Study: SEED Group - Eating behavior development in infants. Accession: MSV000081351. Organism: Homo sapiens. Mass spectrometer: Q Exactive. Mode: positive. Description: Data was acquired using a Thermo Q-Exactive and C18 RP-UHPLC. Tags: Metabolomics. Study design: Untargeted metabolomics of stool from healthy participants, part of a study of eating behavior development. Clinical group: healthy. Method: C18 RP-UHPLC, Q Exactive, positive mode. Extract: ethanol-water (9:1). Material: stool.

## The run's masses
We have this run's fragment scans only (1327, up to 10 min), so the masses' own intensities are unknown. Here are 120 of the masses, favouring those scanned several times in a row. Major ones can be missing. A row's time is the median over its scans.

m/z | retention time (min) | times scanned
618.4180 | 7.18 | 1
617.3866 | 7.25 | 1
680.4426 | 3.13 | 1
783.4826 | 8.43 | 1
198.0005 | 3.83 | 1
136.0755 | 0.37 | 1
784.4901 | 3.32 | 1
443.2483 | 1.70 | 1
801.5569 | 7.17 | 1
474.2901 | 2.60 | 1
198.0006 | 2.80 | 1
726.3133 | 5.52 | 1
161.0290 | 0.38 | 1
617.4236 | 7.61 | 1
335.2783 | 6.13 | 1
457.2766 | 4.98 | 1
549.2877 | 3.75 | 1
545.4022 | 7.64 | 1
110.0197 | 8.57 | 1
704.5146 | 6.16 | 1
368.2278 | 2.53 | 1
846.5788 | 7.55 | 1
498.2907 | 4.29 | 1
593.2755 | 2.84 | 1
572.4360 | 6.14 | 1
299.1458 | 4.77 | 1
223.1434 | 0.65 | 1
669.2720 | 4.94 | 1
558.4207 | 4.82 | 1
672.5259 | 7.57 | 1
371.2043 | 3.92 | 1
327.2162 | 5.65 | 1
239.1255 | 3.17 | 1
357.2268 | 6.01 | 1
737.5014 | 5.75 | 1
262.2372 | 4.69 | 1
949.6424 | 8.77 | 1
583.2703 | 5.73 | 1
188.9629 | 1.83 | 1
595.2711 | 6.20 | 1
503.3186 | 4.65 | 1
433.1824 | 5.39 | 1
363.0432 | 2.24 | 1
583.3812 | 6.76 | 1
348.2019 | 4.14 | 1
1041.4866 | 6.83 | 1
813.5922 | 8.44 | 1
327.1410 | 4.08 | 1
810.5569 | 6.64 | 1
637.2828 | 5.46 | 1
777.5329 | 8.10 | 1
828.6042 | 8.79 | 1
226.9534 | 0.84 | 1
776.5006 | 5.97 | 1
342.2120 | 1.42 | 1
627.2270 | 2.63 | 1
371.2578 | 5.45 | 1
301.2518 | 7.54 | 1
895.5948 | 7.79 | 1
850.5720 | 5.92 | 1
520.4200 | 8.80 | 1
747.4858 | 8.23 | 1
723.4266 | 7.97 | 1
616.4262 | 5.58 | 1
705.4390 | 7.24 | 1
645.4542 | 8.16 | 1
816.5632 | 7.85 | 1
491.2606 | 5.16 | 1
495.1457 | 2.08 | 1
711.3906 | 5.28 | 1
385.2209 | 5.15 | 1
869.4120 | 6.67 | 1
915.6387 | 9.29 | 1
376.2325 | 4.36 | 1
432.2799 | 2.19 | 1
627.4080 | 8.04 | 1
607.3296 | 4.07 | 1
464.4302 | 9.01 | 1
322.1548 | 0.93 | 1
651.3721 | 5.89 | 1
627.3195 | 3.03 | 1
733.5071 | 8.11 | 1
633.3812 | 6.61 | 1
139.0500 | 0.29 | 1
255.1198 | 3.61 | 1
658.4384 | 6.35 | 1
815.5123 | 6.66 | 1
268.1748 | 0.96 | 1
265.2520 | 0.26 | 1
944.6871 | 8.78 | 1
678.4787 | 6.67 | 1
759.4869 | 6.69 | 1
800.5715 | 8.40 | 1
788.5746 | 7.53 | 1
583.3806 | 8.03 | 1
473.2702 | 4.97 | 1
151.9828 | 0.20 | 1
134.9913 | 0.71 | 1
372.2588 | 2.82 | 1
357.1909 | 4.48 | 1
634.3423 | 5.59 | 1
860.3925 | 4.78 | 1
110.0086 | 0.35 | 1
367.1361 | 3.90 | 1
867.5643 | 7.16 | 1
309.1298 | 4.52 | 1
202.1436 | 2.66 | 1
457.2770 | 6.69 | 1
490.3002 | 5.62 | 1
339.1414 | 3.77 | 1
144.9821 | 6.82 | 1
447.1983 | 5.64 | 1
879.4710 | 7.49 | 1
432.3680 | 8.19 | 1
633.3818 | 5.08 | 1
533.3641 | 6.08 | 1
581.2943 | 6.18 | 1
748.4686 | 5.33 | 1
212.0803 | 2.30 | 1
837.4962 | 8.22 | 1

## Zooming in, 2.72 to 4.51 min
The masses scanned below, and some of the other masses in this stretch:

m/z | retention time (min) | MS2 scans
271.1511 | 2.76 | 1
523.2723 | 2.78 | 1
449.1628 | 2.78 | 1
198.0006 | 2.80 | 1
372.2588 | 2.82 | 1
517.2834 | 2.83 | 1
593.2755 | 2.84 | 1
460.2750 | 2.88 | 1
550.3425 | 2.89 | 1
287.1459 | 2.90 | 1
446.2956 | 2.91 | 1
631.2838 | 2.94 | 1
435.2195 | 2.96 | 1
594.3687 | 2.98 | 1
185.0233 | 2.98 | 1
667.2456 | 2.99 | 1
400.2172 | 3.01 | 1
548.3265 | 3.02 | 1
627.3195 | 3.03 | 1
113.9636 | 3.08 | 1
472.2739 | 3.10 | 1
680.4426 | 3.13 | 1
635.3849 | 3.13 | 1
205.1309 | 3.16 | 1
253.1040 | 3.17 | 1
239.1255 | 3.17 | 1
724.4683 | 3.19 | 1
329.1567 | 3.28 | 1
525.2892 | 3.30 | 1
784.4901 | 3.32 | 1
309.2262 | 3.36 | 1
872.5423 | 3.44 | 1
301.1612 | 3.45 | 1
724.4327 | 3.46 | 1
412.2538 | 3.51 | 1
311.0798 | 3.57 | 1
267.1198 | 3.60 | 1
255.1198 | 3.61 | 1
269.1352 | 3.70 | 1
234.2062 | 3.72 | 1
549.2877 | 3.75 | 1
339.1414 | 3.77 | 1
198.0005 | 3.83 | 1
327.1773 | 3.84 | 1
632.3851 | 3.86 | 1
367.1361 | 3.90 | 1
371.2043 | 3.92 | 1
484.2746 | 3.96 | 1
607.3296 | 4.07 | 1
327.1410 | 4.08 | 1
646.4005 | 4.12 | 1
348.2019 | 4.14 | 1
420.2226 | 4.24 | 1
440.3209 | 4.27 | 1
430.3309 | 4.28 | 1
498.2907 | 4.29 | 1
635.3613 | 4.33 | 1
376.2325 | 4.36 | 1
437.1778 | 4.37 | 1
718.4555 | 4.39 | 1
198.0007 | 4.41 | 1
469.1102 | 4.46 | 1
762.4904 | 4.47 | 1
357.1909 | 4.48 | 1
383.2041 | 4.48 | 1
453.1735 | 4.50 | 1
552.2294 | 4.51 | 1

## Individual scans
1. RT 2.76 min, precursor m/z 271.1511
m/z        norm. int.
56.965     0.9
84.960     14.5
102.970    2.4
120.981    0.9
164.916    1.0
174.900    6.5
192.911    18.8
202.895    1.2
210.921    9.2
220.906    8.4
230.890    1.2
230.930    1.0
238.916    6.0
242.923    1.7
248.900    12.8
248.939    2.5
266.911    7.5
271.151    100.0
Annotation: Reads as inorganic or metal-containing ion. Confidence 0.80.

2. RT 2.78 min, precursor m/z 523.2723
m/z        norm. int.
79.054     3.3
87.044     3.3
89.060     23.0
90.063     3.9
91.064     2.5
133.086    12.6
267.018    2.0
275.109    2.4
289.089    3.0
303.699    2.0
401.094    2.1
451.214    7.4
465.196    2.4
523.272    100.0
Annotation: C22H44NaO12+; most likely C22H44O12 as [M+Na]+. No structure assigned. This ion alone may not settle the call. Confidence 0.79.
Assigned peaks:
m/z 79.054 C6H7+
m/z 87.044 C4H7O2+
m/z 89.060 C4H9O2+
m/z 275.109 C10H20NaO7+
m/z 289.089 C10H18NaO8+
m/z 451.214 C18H36NaO11+ loss of C4H8O
m/z 465.196 C18H34NaO12+ loss of C4H10
m/z 523.272 C22H44NaO12+ precursor

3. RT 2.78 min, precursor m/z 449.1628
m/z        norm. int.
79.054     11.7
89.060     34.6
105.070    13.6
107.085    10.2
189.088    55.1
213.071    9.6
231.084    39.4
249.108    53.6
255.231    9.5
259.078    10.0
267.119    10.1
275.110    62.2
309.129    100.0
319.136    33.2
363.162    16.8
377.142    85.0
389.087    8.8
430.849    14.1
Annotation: Losses from the precursor: C3H2O3 to 363.162. Fragments with one fitting formula: 107.085 C8H11+, 105.070 C8H9+, 89.060 C4H9O2+, 79.054 C6H7+.

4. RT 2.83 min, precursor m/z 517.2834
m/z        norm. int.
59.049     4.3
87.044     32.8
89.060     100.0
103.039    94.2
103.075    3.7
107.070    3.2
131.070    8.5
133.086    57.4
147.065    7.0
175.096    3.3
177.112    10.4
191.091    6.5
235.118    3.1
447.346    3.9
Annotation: Tentative formulas, best first: C22H45O13+ 0.37. Fragments with one fitting formula: 131.070 C6H11O3+, 103.039 C4H7O3+, 89.060 C4H9O2+, 87.044 C4H7O2+.

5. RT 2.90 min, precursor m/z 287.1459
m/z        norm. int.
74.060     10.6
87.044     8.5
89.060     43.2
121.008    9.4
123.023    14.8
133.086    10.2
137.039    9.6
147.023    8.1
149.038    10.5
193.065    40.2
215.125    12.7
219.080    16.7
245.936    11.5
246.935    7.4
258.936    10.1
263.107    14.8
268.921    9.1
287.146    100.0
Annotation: Fragments with one fitting formula: 89.060 C4H9O2+, 87.044 C4H7O2+, 74.060 C3H8NO+.

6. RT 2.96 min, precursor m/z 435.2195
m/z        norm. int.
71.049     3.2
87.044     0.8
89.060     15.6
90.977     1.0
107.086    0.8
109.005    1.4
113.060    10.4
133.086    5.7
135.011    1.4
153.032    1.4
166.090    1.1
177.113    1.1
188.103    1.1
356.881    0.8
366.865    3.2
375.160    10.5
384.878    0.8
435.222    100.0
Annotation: Tentative composition C18H36NaO10+. A better scan would help confirm this. Confidence 0.57.
Ranked candidates for C18H36O10 [M+Na]+:
21% CCOC(=O)COCCOCCOCCOCCOCCOCCOCCO
9% COC(=O)CCOCCOCCOCCOCCOCCOCCOCCO
70% other
Assigned peaks:
m/z 71.049 C4H7O+
m/z 87.044 C4H7O2+
m/z 89.060 C4H9O2+
m/z 107.086 C8H11+
m/z 113.060 C6H9O2+
m/z 177.113 C8H17O4+
m/z 435.222 C18H36NaO10+ precursor

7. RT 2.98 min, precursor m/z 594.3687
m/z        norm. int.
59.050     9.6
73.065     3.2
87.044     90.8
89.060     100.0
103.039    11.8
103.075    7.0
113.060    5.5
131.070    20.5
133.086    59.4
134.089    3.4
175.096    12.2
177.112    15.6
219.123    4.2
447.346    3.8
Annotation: C25H56NO14+; most likely C25H52O14 as [M+NH4]+. No structure assigned. Confidence 0.81.
Assigned peaks:
m/z 59.050 C3H7O+
m/z 87.044 C4H7O2+
m/z 89.060 C4H9O2+
m/z 103.039 C4H7O3+
m/z 103.075 C5H11O2+
m/z 113.060 C6H9O2+
m/z 131.070 C6H11O3+
m/z 175.096 C8H15O4+
m/z 177.112 C8H17O4+
m/z 219.123 C10H19O5+

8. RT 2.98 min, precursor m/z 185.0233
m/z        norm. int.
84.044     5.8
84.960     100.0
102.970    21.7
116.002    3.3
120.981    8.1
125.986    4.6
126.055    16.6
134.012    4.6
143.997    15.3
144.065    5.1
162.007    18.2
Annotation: Probably not a sample metabolite as such: calcium adduct ion, CaC5H9N2O3+. Confidence 0.93.

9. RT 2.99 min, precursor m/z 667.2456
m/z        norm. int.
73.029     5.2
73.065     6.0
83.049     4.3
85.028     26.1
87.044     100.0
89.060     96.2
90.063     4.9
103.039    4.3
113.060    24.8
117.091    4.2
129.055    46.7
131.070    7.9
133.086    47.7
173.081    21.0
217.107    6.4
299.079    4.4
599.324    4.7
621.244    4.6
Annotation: Fragments with one fitting formula: 131.070 C6H11O3+, 129.055 C6H9O3+, 113.060 C6H9O2+, 89.060 C4H9O2+, 87.044 C4H7O2+, 85.028 C4H5O2+, 73.065 C4H9O+, 73.029 C3H5O2+.

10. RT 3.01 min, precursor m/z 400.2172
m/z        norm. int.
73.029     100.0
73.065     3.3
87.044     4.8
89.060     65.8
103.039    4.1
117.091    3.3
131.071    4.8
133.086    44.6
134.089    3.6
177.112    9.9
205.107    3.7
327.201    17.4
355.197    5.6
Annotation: Tentative composition C16H34NO10+. Confidence 0.65.
Ranked candidates for C16H30O10 [M+NH4]+:
38% O=C(O)CCOCCOCCOCCOCCOCCOCCC(=O)O
3% O=COCCOCCOCCOCCOCCOCCOCCOC=O (in silico)
59% other
Assigned peaks:
m/z 73.029 C3H5O2+
m/z 87.044 C4H7O2+
m/z 89.060 C4H9O2+
m/z 103.039 C4H7O3+
m/z 131.071 C6H11O3+
m/z 177.112 C8H17O4+
m/z 327.201 C14H31O8+ loss of C2H3NO2
m/z 355.197 C15H31O9+ loss of CH3NO

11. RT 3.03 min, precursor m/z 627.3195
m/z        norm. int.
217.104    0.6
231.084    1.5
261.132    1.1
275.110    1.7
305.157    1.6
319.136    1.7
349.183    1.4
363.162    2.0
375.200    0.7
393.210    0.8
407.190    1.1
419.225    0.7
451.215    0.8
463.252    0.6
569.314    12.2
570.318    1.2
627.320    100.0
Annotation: Tentative composition C26H52NaO15+. A better scan would help confirm this. Confidence 0.69.
Assigned peaks:
m/z 217.104 C8H18NaO5+
m/z 231.084 C8H16NaO6+
m/z 261.132 C10H22NaO6+
m/z 275.110 C10H20NaO7+
m/z 305.157 C12H26NaO7+
m/z 319.136 C12H24NaO8+
m/z 349.183 C14H30NaO8+
m/z 363.162 C14H28NaO9+
m/z 375.200 C16H32NaO8+
m/z 407.190 C16H32NaO10+
m/z 419.225 C18H36NaO9+
m/z 451.215 C18H36NaO11+ loss of C8H16O4
m/z 463.252 C20H40NaO10+ loss of C6H12O5
m/z 627.320 C26H52NaO15+ precursor

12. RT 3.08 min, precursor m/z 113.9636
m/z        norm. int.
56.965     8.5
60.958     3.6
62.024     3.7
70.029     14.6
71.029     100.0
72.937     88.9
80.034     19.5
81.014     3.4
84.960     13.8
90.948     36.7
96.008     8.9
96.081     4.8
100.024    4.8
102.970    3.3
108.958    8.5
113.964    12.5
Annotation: Unknown.

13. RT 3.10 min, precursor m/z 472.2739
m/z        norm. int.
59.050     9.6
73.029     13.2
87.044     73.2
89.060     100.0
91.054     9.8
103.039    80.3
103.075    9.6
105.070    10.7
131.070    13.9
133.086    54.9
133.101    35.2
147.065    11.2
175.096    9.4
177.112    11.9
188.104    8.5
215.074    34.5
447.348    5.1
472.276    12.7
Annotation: C20H42NO11+; most likely C20H38O11 as [M+NH4]+. No structure assigned. Confidence 0.84.
Ranked candidates for C20H38O11 [M+NH4]+:
15% O=C1COCCOCCOCCOCCOCCOCCOCCOCCOCCO1 (in silico)
3% C=COCCOCCOCCOCCOCCOCCOCCOCCOCC(=O)O
82% other
Assigned peaks:
m/z 59.050 C3H7O+
m/z 73.029 C3H5O2+
m/z 87.044 C4H7O2+
m/z 89.060 C4H9O2+
m/z 91.054 C7H7+
m/z 103.039 C4H7O3+
m/z 103.075 C5H11O2+
m/z 105.070 C8H9+
m/z 131.070 C6H11O3+
m/z 147.065 C6H11O4+
m/z 175.096 C8H15O4+
m/z 177.112 C8H17O4+
m/z 472.276 C20H42NO11+ precursor

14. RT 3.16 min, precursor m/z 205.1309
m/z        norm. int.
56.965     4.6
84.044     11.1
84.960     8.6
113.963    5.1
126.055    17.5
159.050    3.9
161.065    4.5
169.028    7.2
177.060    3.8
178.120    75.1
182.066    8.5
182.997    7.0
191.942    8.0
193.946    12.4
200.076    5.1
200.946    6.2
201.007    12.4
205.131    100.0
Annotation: Tentative composition C10H18N2NaO+. Confidence 0.62.
Assigned peaks:
m/z 84.044 C4H6NO+ loss of C6H12NNa
m/z 178.120 C9H17NNaO+ loss of HCN
m/z 205.131 C10H18N2NaO+ precursor

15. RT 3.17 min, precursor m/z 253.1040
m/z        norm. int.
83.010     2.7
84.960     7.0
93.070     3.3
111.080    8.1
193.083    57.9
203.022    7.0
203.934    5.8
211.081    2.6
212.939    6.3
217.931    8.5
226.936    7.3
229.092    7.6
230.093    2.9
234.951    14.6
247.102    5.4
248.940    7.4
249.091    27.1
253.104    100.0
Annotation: C11H18NaO5+; most likely C11H18O5 as [M+Na]+. No structure assigned.

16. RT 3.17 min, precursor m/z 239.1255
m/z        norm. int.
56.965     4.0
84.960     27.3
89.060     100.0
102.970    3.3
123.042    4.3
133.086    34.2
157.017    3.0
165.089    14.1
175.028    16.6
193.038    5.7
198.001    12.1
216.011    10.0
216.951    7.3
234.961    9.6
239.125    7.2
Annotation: C11H20NaO4+; most likely C11H20O4 as [M+Na]+. No structure assigned. A better scan would help confirm this. Confidence 0.77.
Assigned peaks:
m/z 89.060 C4H9O2+ loss of C7H11NaO2
m/z 123.042 C5H8NaO2+ loss of C6H12O2
m/z 165.089 C8H14NaO2+ loss of C3H6O2
m/z 239.125 C11H20NaO4+ precursor

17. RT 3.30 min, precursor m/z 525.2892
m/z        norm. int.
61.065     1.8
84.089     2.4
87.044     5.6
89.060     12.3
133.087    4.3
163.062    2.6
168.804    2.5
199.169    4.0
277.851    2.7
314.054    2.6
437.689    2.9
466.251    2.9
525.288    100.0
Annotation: [M+Na]+ of C22H46O12, probably undecaethylene glycol, OCCOCCOCCOCCOCCOCCOCCOCCOCCOCCOCCO. Confidence 0.72.
Ranked candidates for C22H46O12 [M+Na]+:
72% undecaethylene glycol, OCCOCCOCCOCCOCCOCCOCCOCCOCCOCCOCCO
28% other
Assigned peaks:
m/z 61.065 C3H9O+
m/z 87.044 C4H7O2+
m/z 89.060 C4H9O2+
m/z 199.169 C12H23O2+
m/z 525.288 C22H46NaO12+ precursor

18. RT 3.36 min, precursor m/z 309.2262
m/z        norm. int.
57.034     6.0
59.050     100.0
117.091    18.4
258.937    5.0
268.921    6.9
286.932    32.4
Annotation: C15H33O6+; most likely C15H32O6 as [M+H]+. No structure assigned. Confidence 0.80.
Ranked candidates for C15H32O6 [M+H]+:
26% PPG (5), CC(O)COC(C)COC(C)COC(C)COC(C)CO
74% other
Assigned peaks:
m/z 57.034 C3H5O+
m/z 59.050 C3H7O+
m/z 117.091 C6H13O2+ loss of C9H20O4

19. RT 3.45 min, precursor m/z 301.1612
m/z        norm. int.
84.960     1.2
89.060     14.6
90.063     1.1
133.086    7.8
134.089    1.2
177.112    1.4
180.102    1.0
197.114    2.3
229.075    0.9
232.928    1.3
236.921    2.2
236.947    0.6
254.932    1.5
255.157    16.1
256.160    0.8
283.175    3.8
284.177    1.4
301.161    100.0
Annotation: Losses from the precursor: CH2O2 to 255.157. Fragments with one fitting formula: 89.060 C4H9O2+.

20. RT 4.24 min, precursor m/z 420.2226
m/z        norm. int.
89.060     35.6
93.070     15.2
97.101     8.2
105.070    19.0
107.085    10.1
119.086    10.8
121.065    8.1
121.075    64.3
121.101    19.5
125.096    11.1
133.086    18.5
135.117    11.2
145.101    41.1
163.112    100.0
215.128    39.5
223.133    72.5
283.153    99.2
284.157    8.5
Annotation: C19H34NO9+; most likely C19H30O9 as [M+NH4]+. No structure assigned. Confidence 0.97.
Ranked candidates for C19H30O9 [M+NH4]+:
7% CC(=O)OCC(OC(C)=O)C(OC(C)=O)C1OC(C)(C)CC(OC(C)=O)C1C
3% CCC(OC(C)=O)C(C)C1OC(OC(C)=O)(C(=O)OC)CC(OC(C)=O)C1C
90% other
Assigned peaks:
m/z 89.060 C4H9O2+
m/z 93.070 C7H9+
m/z 97.101 C7H13+
m/z 105.070 C8H9+
m/z 107.085 C8H11+
m/z 119.086 C9H11+
m/z 121.065 C8H9O+
m/z 121.101 C9H13+
m/z 125.096 C8H13O+
m/z 135.117 C10H15+
m/z 145.101 C11H13+
m/z 163.112 C11H15O+
m/z 215.128 C11H19O4+
m/z 223.133 C13H19O3+ loss of C6H15NO6
m/z 283.153 C15H23O5+ loss of C4H11NO4

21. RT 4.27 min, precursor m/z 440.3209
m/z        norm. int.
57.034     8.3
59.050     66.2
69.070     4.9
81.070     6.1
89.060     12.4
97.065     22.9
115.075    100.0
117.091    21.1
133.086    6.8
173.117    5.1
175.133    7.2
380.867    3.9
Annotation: C21H46NO8+; most likely C21H42O8 as [M+NH4]+. No structure assigned. Confidence 0.97.
Ranked candidates for C21H42O8 [M+NH4]+:
10% CC(O)COC(C)COC(C)COC(C)COC(C)COC(C)COCC1CO1 (in silico)
3% CC(=O)COC(C)COC(C)COC(C)COC(C)COC(C)COC(C)CO (in silico)
87% other
Assigned peaks:
m/z 57.034 C3H5O+
m/z 59.050 C3H7O+
m/z 69.070 C5H9+
m/z 81.070 C6H9+
m/z 89.060 C4H9O2+
m/z 97.065 C6H9O+
m/z 115.075 C6H11O2+
m/z 117.091 C6H13O2+
m/z 173.117 C9H17O3+
m/z 175.133 C9H19O3+

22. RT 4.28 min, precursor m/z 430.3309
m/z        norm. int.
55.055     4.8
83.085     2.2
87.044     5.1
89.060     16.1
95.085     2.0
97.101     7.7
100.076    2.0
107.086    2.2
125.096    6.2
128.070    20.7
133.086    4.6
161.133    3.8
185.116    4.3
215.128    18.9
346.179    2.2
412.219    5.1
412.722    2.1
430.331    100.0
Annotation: C27H44NO3+; most likely C27H43NO3 as [M+H]+. No structure assigned. Confidence 0.91.
Assigned peaks:
m/z 55.055 C4H7+
m/z 83.085 C6H11+
m/z 87.044 C4H7O2+
m/z 95.085 C7H11+
m/z 97.101 C7H13+
m/z 100.076 C5H10NO+
m/z 107.086 C8H11+
m/z 125.096 C8H13O+
m/z 128.070 C6H10NO2+
m/z 161.133 C12H17+
m/z 185.116 C10H17O3+
m/z 430.331 C27H44NO3+ precursor

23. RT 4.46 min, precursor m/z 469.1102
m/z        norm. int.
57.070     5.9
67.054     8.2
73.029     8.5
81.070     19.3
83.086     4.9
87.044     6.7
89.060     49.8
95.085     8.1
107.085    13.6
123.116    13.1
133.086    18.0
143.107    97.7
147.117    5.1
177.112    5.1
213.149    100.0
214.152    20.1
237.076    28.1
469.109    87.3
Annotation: Tentative formulas, best first: C17H26O13P+ 0.39; C22H22NaO10+ 0.29; C24H21O10+ 0.13. Fragments with one fitting formula: 147.117 C11H15+, 143.107 C8H15O2+, 123.116 C9H15+, 107.085 C8H11+, 95.085 C7H11+, 89.060 C4H9O2+, 87.044 C4H7O2+, 81.070 C6H9+, 73.029 C3H5O2+, 67.054 C5H7+, 57.070 C4H9+.

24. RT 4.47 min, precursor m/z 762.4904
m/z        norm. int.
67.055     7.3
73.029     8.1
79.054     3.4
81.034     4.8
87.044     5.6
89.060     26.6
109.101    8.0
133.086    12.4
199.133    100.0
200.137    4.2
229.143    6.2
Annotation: Fragments with one fitting formula: 109.101 C8H13+, 89.060 C4H9O2+, 87.044 C4H7O2+, 73.029 C3H5O2+, 67.055 C5H7+.

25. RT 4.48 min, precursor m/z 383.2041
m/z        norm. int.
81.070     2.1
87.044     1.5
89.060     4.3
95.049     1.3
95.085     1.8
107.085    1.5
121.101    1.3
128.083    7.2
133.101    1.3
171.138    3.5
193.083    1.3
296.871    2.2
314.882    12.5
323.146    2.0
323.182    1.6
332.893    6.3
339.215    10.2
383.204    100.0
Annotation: C18H32NaO7+; most likely C18H32O7 as [M+Na]+. No structure assigned. A better scan would help confirm this. Confidence 0.87.
Assigned peaks:
m/z 81.070 C6H9+
m/z 87.044 C4H7O2+
m/z 89.060 C4H9O2+
m/z 95.049 C6H7O+
m/z 95.085 C7H11+
m/z 107.085 C8H11+
m/z 121.101 C9H13+
m/z 171.138 C10H19O2+
m/z 193.083 C9H14NaO3+ loss of C9H18O4
m/z 323.146 C15H24NaO6+ loss of C3H8O
m/z 323.182 C16H28NaO5+ loss of C2H4O2
m/z 339.215 C17H32NaO5+ loss of CO2
m/z 383.204 C18H32NaO7+ precursor

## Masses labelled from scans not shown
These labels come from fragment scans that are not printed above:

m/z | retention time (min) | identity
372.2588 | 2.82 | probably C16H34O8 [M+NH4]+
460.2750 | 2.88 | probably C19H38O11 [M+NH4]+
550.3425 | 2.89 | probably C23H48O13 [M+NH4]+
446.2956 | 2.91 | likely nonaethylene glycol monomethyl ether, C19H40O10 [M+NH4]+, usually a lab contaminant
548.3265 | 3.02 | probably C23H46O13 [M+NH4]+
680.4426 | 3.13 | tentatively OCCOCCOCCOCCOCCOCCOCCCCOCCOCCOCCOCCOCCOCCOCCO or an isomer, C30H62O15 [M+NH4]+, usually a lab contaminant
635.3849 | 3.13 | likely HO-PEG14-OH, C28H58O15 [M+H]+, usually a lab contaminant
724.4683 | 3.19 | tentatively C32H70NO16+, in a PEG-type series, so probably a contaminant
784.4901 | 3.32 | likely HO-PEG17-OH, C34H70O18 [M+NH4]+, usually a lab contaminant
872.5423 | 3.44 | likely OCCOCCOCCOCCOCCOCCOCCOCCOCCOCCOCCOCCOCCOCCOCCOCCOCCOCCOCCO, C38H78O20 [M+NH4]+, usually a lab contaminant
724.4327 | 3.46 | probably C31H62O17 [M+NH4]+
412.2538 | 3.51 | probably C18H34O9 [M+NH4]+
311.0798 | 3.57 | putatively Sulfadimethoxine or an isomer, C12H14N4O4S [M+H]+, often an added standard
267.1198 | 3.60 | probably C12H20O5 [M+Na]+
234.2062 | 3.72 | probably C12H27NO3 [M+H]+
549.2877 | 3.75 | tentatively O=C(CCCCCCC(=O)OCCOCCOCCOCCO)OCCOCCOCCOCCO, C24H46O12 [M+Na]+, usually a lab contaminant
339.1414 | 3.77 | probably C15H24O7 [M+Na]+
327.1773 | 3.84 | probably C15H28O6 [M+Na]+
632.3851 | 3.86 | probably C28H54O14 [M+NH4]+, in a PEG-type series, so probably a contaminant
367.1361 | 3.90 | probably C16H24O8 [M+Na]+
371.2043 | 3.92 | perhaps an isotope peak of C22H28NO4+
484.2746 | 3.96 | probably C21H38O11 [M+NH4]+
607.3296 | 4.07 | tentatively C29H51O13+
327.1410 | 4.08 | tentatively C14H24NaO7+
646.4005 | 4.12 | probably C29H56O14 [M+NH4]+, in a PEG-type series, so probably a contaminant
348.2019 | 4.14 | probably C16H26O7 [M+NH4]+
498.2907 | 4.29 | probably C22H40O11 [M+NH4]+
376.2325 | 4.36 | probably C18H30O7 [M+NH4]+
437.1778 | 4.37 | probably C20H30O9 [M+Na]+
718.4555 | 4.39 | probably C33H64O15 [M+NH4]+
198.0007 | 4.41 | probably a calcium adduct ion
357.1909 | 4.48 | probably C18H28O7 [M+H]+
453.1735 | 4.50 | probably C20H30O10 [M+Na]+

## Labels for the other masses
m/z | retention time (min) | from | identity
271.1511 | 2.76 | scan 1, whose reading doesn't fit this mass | unassigned
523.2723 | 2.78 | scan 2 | probably C22H44O12 [M+Na]+
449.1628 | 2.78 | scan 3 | unassigned
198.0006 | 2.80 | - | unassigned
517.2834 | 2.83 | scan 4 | unassigned
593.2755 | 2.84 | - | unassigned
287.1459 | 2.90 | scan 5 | unassigned
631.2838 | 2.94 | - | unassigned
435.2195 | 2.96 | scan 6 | tentatively C18H36NaO10+
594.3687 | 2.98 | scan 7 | probably C25H52O14 [M+NH4]+
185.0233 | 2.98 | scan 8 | probably a calcium adduct ion
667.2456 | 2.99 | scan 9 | unassigned
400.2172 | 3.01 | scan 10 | tentatively C16H34NO10+
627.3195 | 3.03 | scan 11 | tentatively C26H52NaO15+
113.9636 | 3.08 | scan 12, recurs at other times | unassigned (perhaps background, or a peak's tail)
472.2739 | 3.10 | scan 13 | probably C20H38O11 [M+NH4]+
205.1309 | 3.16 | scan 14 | tentatively C10H18N2NaO+
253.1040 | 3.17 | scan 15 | probably C11H18O5 [M+Na]+
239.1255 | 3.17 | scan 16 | probably C11H20O4 [M+Na]+
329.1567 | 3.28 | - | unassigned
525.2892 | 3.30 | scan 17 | likely undecaethylene glycol, C22H46O12 [M+Na]+, usually a lab contaminant
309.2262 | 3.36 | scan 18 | probably C15H32O6 [M+H]+
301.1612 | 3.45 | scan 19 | unassigned
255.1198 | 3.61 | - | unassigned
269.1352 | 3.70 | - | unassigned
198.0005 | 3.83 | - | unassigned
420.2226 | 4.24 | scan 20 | probably C19H30O9 [M+NH4]+
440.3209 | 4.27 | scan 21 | probably C21H42O8 [M+NH4]+
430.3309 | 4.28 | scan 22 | probably C27H43NO3 [M+H]+
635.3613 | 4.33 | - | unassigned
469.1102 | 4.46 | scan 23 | unassigned
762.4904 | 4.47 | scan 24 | unassigned
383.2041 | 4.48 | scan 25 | probably C18H32O7 [M+Na]+
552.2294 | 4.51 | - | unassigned